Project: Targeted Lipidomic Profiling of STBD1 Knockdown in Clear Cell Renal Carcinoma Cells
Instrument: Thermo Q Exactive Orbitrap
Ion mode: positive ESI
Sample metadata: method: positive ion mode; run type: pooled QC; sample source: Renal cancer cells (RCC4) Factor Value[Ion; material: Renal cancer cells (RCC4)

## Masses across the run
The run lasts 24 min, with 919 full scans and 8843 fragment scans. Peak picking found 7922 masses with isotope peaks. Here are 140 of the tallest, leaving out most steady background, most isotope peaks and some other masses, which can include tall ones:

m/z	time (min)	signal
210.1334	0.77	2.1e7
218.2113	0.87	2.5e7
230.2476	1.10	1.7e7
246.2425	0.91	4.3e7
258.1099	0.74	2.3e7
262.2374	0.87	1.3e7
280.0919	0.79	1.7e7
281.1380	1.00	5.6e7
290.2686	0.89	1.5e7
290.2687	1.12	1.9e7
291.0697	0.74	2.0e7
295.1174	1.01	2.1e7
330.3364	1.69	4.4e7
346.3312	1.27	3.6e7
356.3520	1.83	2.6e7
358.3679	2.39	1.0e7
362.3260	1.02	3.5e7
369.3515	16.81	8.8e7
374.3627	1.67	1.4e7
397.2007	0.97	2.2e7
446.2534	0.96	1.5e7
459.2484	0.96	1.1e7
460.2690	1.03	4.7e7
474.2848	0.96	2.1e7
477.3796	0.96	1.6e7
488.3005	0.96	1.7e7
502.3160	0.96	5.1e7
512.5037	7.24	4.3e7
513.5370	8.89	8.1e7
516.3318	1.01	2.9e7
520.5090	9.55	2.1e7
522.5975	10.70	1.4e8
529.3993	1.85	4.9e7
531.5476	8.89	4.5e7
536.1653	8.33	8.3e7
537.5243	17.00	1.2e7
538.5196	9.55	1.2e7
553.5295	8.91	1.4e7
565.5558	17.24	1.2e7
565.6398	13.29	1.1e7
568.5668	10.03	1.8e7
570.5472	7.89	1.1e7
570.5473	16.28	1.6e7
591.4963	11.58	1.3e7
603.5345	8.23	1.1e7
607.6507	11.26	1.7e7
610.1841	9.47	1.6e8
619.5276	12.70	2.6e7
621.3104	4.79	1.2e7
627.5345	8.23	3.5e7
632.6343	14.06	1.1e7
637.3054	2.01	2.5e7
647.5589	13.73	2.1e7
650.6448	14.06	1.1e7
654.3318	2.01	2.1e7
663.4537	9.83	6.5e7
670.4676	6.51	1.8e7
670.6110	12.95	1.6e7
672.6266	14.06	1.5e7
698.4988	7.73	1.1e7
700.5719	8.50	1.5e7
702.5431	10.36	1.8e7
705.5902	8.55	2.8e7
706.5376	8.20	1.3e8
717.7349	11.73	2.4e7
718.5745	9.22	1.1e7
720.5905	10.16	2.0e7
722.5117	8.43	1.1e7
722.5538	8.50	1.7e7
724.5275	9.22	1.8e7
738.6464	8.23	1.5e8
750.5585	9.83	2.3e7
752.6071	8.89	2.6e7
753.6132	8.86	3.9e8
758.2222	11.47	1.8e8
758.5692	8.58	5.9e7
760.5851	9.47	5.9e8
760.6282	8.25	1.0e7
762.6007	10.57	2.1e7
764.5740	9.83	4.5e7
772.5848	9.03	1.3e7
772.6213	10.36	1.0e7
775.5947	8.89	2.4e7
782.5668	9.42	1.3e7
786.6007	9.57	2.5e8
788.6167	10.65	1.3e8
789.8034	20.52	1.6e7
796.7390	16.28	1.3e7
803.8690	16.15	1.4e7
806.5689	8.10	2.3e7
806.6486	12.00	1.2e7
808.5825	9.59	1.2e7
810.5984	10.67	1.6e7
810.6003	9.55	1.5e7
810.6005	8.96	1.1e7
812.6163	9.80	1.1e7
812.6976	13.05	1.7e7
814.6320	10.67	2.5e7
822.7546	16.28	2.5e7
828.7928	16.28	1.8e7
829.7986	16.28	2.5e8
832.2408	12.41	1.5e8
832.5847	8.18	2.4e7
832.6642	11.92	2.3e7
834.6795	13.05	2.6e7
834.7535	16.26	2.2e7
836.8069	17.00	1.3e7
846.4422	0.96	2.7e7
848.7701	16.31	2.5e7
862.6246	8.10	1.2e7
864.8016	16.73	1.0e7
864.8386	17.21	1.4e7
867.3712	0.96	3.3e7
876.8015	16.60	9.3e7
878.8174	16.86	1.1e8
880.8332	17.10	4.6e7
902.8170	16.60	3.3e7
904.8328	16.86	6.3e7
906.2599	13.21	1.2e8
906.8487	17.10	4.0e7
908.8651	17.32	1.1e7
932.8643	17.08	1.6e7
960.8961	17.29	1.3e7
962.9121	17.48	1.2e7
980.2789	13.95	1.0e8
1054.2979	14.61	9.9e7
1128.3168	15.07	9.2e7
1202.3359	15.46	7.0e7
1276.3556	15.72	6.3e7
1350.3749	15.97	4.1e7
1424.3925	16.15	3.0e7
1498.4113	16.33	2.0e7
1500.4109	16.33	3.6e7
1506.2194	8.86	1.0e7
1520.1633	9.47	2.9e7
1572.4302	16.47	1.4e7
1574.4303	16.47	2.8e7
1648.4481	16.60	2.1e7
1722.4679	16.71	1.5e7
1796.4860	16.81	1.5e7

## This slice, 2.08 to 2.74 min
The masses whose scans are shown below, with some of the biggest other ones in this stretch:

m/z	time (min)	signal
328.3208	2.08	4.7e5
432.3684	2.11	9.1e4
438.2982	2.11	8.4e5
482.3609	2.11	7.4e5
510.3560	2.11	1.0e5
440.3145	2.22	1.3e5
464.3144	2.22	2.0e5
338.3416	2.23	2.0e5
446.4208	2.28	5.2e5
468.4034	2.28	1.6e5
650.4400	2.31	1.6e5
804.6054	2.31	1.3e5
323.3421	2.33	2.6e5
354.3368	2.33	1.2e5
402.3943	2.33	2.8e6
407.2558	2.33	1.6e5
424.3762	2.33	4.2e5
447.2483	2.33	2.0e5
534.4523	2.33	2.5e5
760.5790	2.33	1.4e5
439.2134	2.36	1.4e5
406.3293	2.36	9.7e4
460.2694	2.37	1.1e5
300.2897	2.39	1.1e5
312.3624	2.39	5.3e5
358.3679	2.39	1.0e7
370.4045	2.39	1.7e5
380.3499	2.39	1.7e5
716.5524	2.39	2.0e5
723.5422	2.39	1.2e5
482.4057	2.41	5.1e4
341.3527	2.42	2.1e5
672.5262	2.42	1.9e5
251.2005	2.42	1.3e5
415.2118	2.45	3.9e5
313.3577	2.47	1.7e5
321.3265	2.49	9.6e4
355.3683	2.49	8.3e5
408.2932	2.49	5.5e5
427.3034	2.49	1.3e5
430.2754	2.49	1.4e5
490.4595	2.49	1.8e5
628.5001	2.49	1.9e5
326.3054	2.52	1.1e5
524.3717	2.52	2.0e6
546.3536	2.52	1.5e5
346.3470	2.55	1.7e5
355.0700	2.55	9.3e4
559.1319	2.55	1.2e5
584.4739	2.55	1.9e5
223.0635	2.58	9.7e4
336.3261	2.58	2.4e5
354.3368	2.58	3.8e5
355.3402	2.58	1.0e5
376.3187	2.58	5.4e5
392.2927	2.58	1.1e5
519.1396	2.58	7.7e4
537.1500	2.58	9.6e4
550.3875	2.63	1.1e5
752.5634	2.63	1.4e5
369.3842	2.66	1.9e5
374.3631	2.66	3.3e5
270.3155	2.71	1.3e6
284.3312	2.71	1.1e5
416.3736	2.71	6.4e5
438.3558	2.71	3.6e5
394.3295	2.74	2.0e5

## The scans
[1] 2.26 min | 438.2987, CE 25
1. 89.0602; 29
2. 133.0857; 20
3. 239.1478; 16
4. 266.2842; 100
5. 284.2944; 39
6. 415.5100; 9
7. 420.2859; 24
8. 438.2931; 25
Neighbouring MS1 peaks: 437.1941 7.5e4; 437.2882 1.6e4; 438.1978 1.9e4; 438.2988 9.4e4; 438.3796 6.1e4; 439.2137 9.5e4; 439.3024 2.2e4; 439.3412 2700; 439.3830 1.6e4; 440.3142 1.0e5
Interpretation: Ion formula C21H45NO6P+; adduct and structure open. This scan alone may not settle the call.

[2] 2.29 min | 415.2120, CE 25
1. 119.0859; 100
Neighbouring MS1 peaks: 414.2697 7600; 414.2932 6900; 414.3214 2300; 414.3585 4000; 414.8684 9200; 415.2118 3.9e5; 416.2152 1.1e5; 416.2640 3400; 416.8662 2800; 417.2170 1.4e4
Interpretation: Ion formula C24H31O6+; adduct and structure open. This scan alone may not settle the call. Confidence 0.97.
Assigned peaks:
m/z 119.0859 C9H11+
Chance of each structure:
Schizandrin, COc1cc2c(c(OC)c1OC)-c1c(cc(OC)c(OC)c1OC)CC(C)(O)C(C)C2 as [M+H-H2O]+ 0.25
CCc1ccc(C2OC3COC(c4ccc(CC)cc4)OC3C(C(O)CO)O2)cc1 as [M+H]+ 0.04
Dimethyldibenzylidene sorbitol, Cc1ccc(C2OC3COC(c4ccc(C)c(C)c4)OC3C(C(O)CO)O2)cc1C as [M+H]+ 0.03
not listed 0.68

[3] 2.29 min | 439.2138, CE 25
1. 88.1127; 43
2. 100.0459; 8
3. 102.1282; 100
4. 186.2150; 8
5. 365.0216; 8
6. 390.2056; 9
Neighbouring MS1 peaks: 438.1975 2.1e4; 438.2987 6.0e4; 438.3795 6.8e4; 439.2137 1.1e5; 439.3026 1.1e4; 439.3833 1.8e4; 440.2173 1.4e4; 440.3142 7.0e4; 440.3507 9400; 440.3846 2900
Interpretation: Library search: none. No formula scored well. Fragments with one fitting formula: 102.1282 C6H16N+, 88.1127 C5H14N+.

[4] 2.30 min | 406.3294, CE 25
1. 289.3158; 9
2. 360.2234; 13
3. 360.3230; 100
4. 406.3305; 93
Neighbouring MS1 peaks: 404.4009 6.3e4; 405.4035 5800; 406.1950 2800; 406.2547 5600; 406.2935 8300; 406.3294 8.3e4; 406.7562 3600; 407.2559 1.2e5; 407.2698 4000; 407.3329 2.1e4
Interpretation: Tentative composition C23H45NNaO3+. This scan alone may not settle the call.

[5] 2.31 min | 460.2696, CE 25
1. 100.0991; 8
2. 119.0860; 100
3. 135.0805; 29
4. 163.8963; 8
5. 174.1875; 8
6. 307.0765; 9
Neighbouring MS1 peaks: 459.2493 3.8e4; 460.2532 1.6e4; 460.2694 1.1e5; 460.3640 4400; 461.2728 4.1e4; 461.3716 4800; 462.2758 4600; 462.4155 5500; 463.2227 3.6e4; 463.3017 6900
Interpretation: Tentative composition C26H38NO6+. This scan alone may not settle the call. Confidence 0.85.
Assigned peaks:
m/z 119.0860 C9H11+
m/z 135.0805 C9H11O+

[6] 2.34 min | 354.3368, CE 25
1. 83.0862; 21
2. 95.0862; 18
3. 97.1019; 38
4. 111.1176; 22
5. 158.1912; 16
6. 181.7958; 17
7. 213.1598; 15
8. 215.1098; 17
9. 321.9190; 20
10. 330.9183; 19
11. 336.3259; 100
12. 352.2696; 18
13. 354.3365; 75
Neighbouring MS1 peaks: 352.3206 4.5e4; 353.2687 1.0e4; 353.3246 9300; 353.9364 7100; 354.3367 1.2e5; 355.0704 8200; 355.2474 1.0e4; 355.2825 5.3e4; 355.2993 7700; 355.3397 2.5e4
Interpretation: Ion formula C22H44NO2+; adduct and structure open. This scan alone may not settle the call.

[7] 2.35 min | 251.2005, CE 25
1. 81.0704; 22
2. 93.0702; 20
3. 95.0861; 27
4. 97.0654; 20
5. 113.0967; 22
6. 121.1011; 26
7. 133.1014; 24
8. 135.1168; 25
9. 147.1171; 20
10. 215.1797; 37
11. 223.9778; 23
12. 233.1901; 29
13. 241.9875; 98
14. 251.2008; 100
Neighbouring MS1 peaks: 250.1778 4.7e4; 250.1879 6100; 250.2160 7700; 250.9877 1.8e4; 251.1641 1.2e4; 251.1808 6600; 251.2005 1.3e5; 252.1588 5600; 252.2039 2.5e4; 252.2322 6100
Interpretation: Ion formula C16H27O2+; adduct and structure open. Confidence 0.91.
Assigned peaks:
m/z 81.0704 C6H9+
m/z 93.0702 C7H9+
m/z 95.0861 C7H11+
m/z 97.0654 C6H9O+
m/z 113.0967 C7H13O+
m/z 121.1011 C9H13+
m/z 133.1014 C10H13+
m/z 135.1168 C10H15+
m/z 147.1171 C11H15+
m/z 215.1797 C16H23+ loss of 2 H2O
m/z 233.1901 C16H25O+ loss of H2O
m/z 251.2008 C16H27O2+ (precursor)

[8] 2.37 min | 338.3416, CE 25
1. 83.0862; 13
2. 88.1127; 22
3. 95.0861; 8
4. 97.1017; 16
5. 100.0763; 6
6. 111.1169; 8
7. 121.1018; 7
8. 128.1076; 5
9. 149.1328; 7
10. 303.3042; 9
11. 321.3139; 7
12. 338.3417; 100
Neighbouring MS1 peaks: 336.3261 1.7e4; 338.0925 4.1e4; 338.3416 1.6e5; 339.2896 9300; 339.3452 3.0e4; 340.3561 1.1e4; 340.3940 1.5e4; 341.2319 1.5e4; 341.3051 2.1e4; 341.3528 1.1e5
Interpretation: Probably FA 22:1 amide, C22H43NO, as [M+H]+. Confidence 0.81.
Assigned peaks:
m/z 83.0862 C6H11+
m/z 88.1127 C5H14N+
m/z 95.0861 C7H11+
m/z 97.1017 C7H13+
m/z 100.0763 C5H10NO+
m/z 111.1169 C8H15+
m/z 121.1018 C9H13+
m/z 128.1076 C7H14NO+
m/z 149.1328 C11H17+
m/z 338.3417 C22H44NO+ (precursor)

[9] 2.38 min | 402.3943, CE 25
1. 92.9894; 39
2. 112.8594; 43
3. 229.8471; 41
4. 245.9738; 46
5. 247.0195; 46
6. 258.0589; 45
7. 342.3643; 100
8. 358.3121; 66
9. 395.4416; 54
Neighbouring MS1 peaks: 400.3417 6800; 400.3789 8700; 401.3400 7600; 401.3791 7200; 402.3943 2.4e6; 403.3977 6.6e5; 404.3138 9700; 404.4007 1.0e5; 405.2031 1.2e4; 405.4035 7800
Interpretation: Ion formula C24H52NO3+; adduct and structure open. This scan alone may not settle the call. Much of the strong signal is not assigned to this ion.

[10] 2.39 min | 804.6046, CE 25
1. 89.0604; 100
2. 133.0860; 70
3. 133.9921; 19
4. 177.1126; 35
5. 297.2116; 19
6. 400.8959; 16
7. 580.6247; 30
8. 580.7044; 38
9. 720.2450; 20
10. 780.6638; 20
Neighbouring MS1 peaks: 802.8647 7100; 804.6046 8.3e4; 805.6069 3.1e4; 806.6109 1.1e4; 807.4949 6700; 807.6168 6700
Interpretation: Tentative composition C40H86NO14+. Confidence 0.59.
Assigned peaks:
m/z 89.0604 C4H9O2+
m/z 133.0860 C6H13O3+
m/z 177.1126 C8H17O4+
Chance of each structure for C40H82O14 [M+NH4]+:
CCCCCCCCCCCCCCOCCOCCOCCOCCOCCOCCOCCOCCOCCOCCOCCOCCOCCO 0.22
not listed 0.78

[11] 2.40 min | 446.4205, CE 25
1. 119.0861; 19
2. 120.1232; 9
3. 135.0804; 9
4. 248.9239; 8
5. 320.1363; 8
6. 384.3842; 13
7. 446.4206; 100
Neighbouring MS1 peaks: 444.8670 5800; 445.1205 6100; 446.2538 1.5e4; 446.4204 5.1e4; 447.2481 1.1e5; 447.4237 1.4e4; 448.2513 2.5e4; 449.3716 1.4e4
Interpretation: C26H56NO4+; most likely C26H55NO4 as [M+H]+. No structure assigned. Confidence 0.77.
Assigned peaks:
m/z 119.0861 C9H11+
m/z 135.0804 C9H11O+
m/z 384.3842 C24H50NO2+ loss of C2H6O2
m/z 446.4206 C26H56NO4+ (precursor)
Chance of each structure for C26H55NO4 [M+H]+:
CCCCCCCCCCCCCCCCCCN(CCOCCO)CCOCCO 0.47
not listed 0.53

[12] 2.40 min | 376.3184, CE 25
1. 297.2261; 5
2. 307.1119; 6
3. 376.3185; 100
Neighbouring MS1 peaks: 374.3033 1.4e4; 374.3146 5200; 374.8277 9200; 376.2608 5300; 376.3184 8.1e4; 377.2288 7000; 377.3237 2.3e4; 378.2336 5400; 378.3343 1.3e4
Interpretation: Ion formula C22H43NNaO2+; adduct and structure open. Another ion of the same compound would help confirm this.

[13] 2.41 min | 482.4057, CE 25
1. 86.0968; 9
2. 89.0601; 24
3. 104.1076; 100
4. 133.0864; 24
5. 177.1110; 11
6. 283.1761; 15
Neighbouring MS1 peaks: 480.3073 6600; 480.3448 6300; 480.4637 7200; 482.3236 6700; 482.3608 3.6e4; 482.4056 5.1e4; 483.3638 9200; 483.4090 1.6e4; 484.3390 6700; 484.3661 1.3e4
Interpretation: Tentative composition C25H56NO7+. Confidence 0.76.
Assigned peaks:
m/z 283.1761 C12H27O7+

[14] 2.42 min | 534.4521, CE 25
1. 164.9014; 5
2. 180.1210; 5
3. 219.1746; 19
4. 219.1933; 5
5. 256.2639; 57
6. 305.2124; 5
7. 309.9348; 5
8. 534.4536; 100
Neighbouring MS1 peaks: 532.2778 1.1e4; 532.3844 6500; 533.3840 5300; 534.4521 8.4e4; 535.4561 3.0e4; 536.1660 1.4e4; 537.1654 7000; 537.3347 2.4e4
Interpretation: Tentative composition C33H60NO4+. Confidence 0.52.
Assigned peaks:
m/z 219.1746 C15H23O+
m/z 256.2639 C16H34NO+
m/z 305.2124 C19H29O3+
m/z 534.4536 C33H60NO4+ (precursor)
Chance of each structure for C33H59NO4 [M+H]+:
CCCCCCCCCCCCN(CCO)CCOC(=O)CCc1cc(C(C)(C)C)c(O)c(C(C)(C)C)c1 (in silico) 0.13
not listed 0.87

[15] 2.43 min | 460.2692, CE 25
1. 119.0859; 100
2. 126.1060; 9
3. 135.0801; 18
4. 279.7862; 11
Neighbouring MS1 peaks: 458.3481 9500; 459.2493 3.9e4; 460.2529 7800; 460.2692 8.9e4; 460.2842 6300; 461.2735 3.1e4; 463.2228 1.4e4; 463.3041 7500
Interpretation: Tentative composition C26H38NO6+. This scan alone may not settle the call. Confidence 0.78.
Assigned peaks:
m/z 119.0859 C9H11+
m/z 135.0801 C9H11O+

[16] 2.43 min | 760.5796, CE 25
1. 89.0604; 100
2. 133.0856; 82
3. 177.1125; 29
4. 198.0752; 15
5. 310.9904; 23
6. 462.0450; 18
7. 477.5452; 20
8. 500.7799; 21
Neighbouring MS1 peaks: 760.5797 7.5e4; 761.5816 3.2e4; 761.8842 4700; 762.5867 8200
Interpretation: C38H82NO13+; most likely C38H78O13 as [M+NH4]+. No structure assigned. Confidence 0.83.
Assigned peaks:
m/z 89.0604 C4H9O2+
m/z 133.0856 C6H13O3+
m/z 177.1125 C8H17O4+
Chance of each structure for C38H78O13 [M+NH4]+:
CCCCCCCCCCCCCCOCCOCCOCCOCCOCCOCCOCCOCCOCCOCCOCCOCCO 0.44
CCCCCCCCCCCCOCCOCCOCCOCCOCCOCCOCCOCCOCCOCCOCCOCCOCC 0.07
not listed 0.49

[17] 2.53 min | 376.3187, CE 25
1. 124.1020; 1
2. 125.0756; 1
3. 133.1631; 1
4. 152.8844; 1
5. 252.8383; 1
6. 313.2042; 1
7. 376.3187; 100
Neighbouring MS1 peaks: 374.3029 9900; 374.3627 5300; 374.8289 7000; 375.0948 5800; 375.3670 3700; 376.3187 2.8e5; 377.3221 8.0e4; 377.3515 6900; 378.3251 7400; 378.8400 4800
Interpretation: Ion formula C22H43NNaO2+; adduct and structure open. Another ion of the same compound would help confirm this.

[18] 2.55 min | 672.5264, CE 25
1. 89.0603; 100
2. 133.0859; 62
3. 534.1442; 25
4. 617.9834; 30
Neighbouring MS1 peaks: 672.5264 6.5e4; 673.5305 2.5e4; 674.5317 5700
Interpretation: C34H74NO11+; most likely C34H70O11 as [M+NH4]+. No structure assigned. Confidence 0.76.
Assigned peaks:
m/z 89.0603 C4H9O2+
m/z 133.0859 C6H13O3+
Chance of each structure for C34H70O11 [M+NH4]+:
CCCCCCCCCCCCCCOCCOCCOCCOCCOCCOCCOCCOCCOCCOCCO 0.35
CCCCCCCOCCOCCOCCOCCOCCOCCOCCOCCOCCOCCOCCCCCCC 0.04
CCCCCCCCOCCOCCOCCOCCOCCOCCOCCOCCOCCOCCOCCCCCC 0.04
not listed 0.57

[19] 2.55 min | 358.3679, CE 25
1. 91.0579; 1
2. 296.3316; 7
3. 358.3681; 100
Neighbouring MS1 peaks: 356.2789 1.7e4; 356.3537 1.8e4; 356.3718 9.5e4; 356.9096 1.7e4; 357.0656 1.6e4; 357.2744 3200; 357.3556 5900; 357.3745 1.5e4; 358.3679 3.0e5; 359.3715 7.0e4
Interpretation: Ion formula C22H48NO2+; adduct and structure open. This scan alone may not settle the call. Confidence 0.97.
Assigned peaks:
m/z 296.3316 C20H42N+ loss of C2H6O2
m/z 358.3681 C22H48NO2+ (precursor)

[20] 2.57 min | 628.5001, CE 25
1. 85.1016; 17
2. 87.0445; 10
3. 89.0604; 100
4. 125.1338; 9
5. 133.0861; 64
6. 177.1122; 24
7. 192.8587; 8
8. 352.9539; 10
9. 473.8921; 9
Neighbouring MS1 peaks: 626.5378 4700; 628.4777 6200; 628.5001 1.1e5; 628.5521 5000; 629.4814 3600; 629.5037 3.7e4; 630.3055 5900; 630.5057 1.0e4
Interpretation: [M+NH4]+ of C32H66O10; a weak lead is CCCCCCCCCCCCCCOCCOCCOCCOCCOCCOCCOCCOCCOCCO or something close to it. Confidence 0.67.
Assigned peaks:
m/z 85.1016 C6H13+
m/z 87.0445 C4H7O2+
m/z 89.0604 C4H9O2+
m/z 125.1338 C9H17+
m/z 133.0861 C6H13O3+
m/z 177.1122 C8H17O4+

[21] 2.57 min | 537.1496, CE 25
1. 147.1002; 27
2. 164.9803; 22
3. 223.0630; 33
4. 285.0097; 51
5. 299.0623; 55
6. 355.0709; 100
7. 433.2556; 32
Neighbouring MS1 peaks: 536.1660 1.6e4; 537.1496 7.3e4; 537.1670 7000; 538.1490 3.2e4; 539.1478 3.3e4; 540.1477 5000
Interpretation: Likely siloxane background ion. This scan alone may not settle the call. Confidence 0.93.

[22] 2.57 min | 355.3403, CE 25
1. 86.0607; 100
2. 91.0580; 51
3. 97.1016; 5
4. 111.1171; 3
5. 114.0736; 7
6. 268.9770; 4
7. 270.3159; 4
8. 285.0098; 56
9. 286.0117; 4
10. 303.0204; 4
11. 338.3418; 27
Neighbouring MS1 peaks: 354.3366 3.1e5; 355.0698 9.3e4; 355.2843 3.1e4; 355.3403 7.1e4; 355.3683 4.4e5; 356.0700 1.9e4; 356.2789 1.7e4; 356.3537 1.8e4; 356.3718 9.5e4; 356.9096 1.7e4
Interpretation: Ion formula C22H44NO2+; adduct and structure open. The selected precursor is its M+1 isotope peak. The spectrum may be mixed.

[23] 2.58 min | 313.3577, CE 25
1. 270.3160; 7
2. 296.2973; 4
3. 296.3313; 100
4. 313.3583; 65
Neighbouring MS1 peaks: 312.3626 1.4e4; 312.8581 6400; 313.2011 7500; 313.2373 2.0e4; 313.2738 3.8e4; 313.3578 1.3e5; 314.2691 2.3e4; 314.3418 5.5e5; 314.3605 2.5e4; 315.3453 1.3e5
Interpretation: Ion formula C20H45N2+; adduct and structure open.

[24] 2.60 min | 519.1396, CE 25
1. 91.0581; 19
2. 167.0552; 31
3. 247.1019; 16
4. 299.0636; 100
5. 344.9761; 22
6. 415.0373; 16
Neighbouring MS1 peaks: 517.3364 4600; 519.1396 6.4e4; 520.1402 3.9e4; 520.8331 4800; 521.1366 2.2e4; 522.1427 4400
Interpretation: Likely siloxane background ion. Confidence 0.95.

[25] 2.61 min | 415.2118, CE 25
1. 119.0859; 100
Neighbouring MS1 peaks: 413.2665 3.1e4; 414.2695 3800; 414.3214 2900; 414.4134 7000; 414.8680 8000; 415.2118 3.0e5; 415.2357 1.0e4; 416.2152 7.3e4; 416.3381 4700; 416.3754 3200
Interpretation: Tentative composition C24H31O6+. Confidence 0.68.
Assigned peaks:
m/z 119.0859 C9H11+
Chance of each structure:
Dimethyldibenzylidene sorbitol, Cc1ccc(C2OC3COC(c4ccc(C)c(C)c4)OC3C(C(O)CO)O2)cc1C as [M+H]+ 0.25
Schizandrin, COc1cc2c(c(OC)c1OC)-c1c(cc(OC)c(OC)c1OC)CC(C)(O)C(C)C2 as [M+H-H2O]+ 0.06
CCc1ccc(C2OC3COC(c4ccc(CC)cc4)OC3C(C(O)CO)O2)cc1 as [M+H]+ 0.03
not listed 0.66

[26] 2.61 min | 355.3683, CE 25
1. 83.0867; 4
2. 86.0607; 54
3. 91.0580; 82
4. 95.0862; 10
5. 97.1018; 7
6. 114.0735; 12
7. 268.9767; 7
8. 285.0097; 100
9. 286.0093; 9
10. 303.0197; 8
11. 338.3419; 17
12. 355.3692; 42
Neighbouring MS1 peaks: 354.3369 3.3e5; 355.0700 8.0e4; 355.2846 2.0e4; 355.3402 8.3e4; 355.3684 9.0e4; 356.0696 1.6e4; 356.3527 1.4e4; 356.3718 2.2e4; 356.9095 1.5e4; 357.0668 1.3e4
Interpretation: Ion formula C22H47N2O+; adduct and structure open. This scan alone may not settle the call. Much of the strong signal is not assigned to this ion. The spectrum may be mixed.

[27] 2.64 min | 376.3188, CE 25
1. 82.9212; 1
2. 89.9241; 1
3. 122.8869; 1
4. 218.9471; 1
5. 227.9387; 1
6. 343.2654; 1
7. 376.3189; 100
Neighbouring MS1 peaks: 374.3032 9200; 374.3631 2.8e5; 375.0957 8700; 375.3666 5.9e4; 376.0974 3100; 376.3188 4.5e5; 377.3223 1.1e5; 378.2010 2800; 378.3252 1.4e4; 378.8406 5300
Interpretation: Ion formula C22H43NNaO2+; adduct and structure open. Another ion of the same compound would help confirm this.

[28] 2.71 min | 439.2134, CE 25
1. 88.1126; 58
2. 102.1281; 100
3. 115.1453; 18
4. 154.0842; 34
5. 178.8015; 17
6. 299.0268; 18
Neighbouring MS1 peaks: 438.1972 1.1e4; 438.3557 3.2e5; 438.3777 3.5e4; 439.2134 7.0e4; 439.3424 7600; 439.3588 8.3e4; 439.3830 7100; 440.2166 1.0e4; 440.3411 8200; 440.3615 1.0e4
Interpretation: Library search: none. No formula scored well. Fragments with one fitting formula: 102.1281 C6H16N+, 88.1126 C5H14N+. The spectrum may be mixed.

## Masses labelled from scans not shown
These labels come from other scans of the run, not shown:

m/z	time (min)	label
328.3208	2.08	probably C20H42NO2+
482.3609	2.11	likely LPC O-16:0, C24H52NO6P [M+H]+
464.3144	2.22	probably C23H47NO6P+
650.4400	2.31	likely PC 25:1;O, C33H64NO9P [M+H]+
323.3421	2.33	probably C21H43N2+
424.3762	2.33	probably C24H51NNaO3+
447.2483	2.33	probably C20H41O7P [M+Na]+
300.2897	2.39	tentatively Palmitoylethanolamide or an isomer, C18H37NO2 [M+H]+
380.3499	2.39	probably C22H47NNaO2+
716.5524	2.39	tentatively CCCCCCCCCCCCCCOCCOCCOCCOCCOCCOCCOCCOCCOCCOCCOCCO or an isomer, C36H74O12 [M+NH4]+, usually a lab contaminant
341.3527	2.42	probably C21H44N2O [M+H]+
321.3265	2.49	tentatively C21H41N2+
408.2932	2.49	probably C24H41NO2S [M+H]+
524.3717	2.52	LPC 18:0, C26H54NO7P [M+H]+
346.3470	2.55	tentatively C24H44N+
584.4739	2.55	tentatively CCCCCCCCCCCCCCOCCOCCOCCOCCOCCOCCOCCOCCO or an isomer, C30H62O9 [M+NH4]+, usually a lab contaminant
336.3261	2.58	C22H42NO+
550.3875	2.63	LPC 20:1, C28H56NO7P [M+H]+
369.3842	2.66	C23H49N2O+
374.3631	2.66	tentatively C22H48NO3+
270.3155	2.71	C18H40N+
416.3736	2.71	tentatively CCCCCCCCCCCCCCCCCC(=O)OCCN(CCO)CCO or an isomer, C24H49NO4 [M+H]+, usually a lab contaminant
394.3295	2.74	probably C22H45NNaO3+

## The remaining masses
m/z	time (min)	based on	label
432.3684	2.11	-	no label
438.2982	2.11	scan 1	probably C21H45NO6P+
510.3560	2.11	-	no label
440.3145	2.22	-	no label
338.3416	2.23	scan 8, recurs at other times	likely FA 22:1 amide, C22H43NO [M+H]+, usually a lab contaminant (perhaps background, or a peak's tail)
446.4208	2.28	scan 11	probably C26H55NO4 [M+H]+
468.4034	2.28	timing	probably [M+Na]+ of the molecule that gives 446.4208 (C26H55NO4)
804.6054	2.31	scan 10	tentatively C40H86NO14+
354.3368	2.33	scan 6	probably C22H44NO2+
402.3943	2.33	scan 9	probably C24H52NO3+ (the spectrum may be mixed)
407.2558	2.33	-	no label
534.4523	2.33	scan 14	tentatively C33H60NO4+
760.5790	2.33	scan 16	probably C38H78O13 [M+NH4]+
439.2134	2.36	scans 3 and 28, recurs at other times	no label (perhaps background, or a peak's tail)
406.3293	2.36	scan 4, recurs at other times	tentatively C23H45NNaO3+ (perhaps background, or a peak's tail)
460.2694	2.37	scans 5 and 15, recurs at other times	tentatively C26H38NO6+ (perhaps background, or a peak's tail)
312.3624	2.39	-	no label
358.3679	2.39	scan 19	probably C22H48NO2+
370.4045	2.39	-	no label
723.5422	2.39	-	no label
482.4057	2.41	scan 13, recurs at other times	tentatively C25H56NO7+ (perhaps background, or a peak's tail)
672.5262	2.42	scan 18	probably C34H70O11 [M+NH4]+
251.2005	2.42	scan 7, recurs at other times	C16H27O2+ (perhaps background, or a peak's tail)
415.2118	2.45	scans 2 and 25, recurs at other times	probably C24H31O6+ (perhaps background, or a peak's tail)
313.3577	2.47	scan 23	probably C20H45N2+
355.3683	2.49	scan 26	probably C22H47N2O+ (the spectrum may be mixed)
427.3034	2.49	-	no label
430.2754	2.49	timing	probably [M+Na]+ of the molecule that gives 408.2932 (C24H41NO2S)
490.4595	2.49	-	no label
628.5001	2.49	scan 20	tentatively CCCCCCCCCCCCCCOCCOCCOCCOCCOCCOCCOCCOCCOCCO or an isomer, C32H66O10 [M+NH4]+, usually a lab contaminant
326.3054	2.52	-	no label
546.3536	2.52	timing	probably [M+Na]+ of the molecule that gives 524.3717 (LPC 18:0)
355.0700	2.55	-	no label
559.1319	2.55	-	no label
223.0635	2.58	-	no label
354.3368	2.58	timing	probably [M+H]+ of the molecule that gives 376.3187 (C22H43NO2)
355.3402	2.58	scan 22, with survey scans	probably an isotope peak of 354.3368
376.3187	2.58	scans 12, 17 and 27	probably C22H43NNaO2+, which with 354.3368 and 392.2927 fits [M+Na]+ of C22H43NO2
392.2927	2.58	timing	probably [M+K]+ of the molecule that gives 376.3187 (C22H43NO2)
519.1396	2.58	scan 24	probably a siloxane background ion
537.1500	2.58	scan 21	probably a siloxane background ion
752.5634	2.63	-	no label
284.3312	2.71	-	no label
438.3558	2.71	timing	probably [M+Na]+ of the molecule that gives 416.3736 (tentatively CCCCCCCCCCCCCCCCCC(=O)OCCN(CCO)CCO or an isomer), usually a lab contaminant

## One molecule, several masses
- At 2.28 min, 2 masses probably come from one molecule, C26H55NO4: 446.4208 [M+H]+ and 468.4034 [M+Na]+.
- At 2.49 min, 2 masses probably come from one molecule, C24H41NO2S: 408.2932 [M+H]+ and 430.2754 [M+Na]+.
- At 2.52 min, 2 masses probably come from one molecule, LPC 18:0 (C26H54NO7P): 524.3717 [M+H]+ and 546.3536 [M+Na]+.
- At 2.58 min, 3 masses probably come from one molecule, C22H43NO2: 376.3187 [M+Na]+, 354.3368 [M+H]+ and 392.2927 [M+K]+.
- At 2.71 min, 2 masses probably come from one molecule, tentatively CCCCCCCCCCCCCCCCCC(=O)OCCN(CCO)CCO or an isomer (C24H49NO4), usually a lab contaminant: 416.3736 [M+H]+ and 438.3558 [M+Na]+.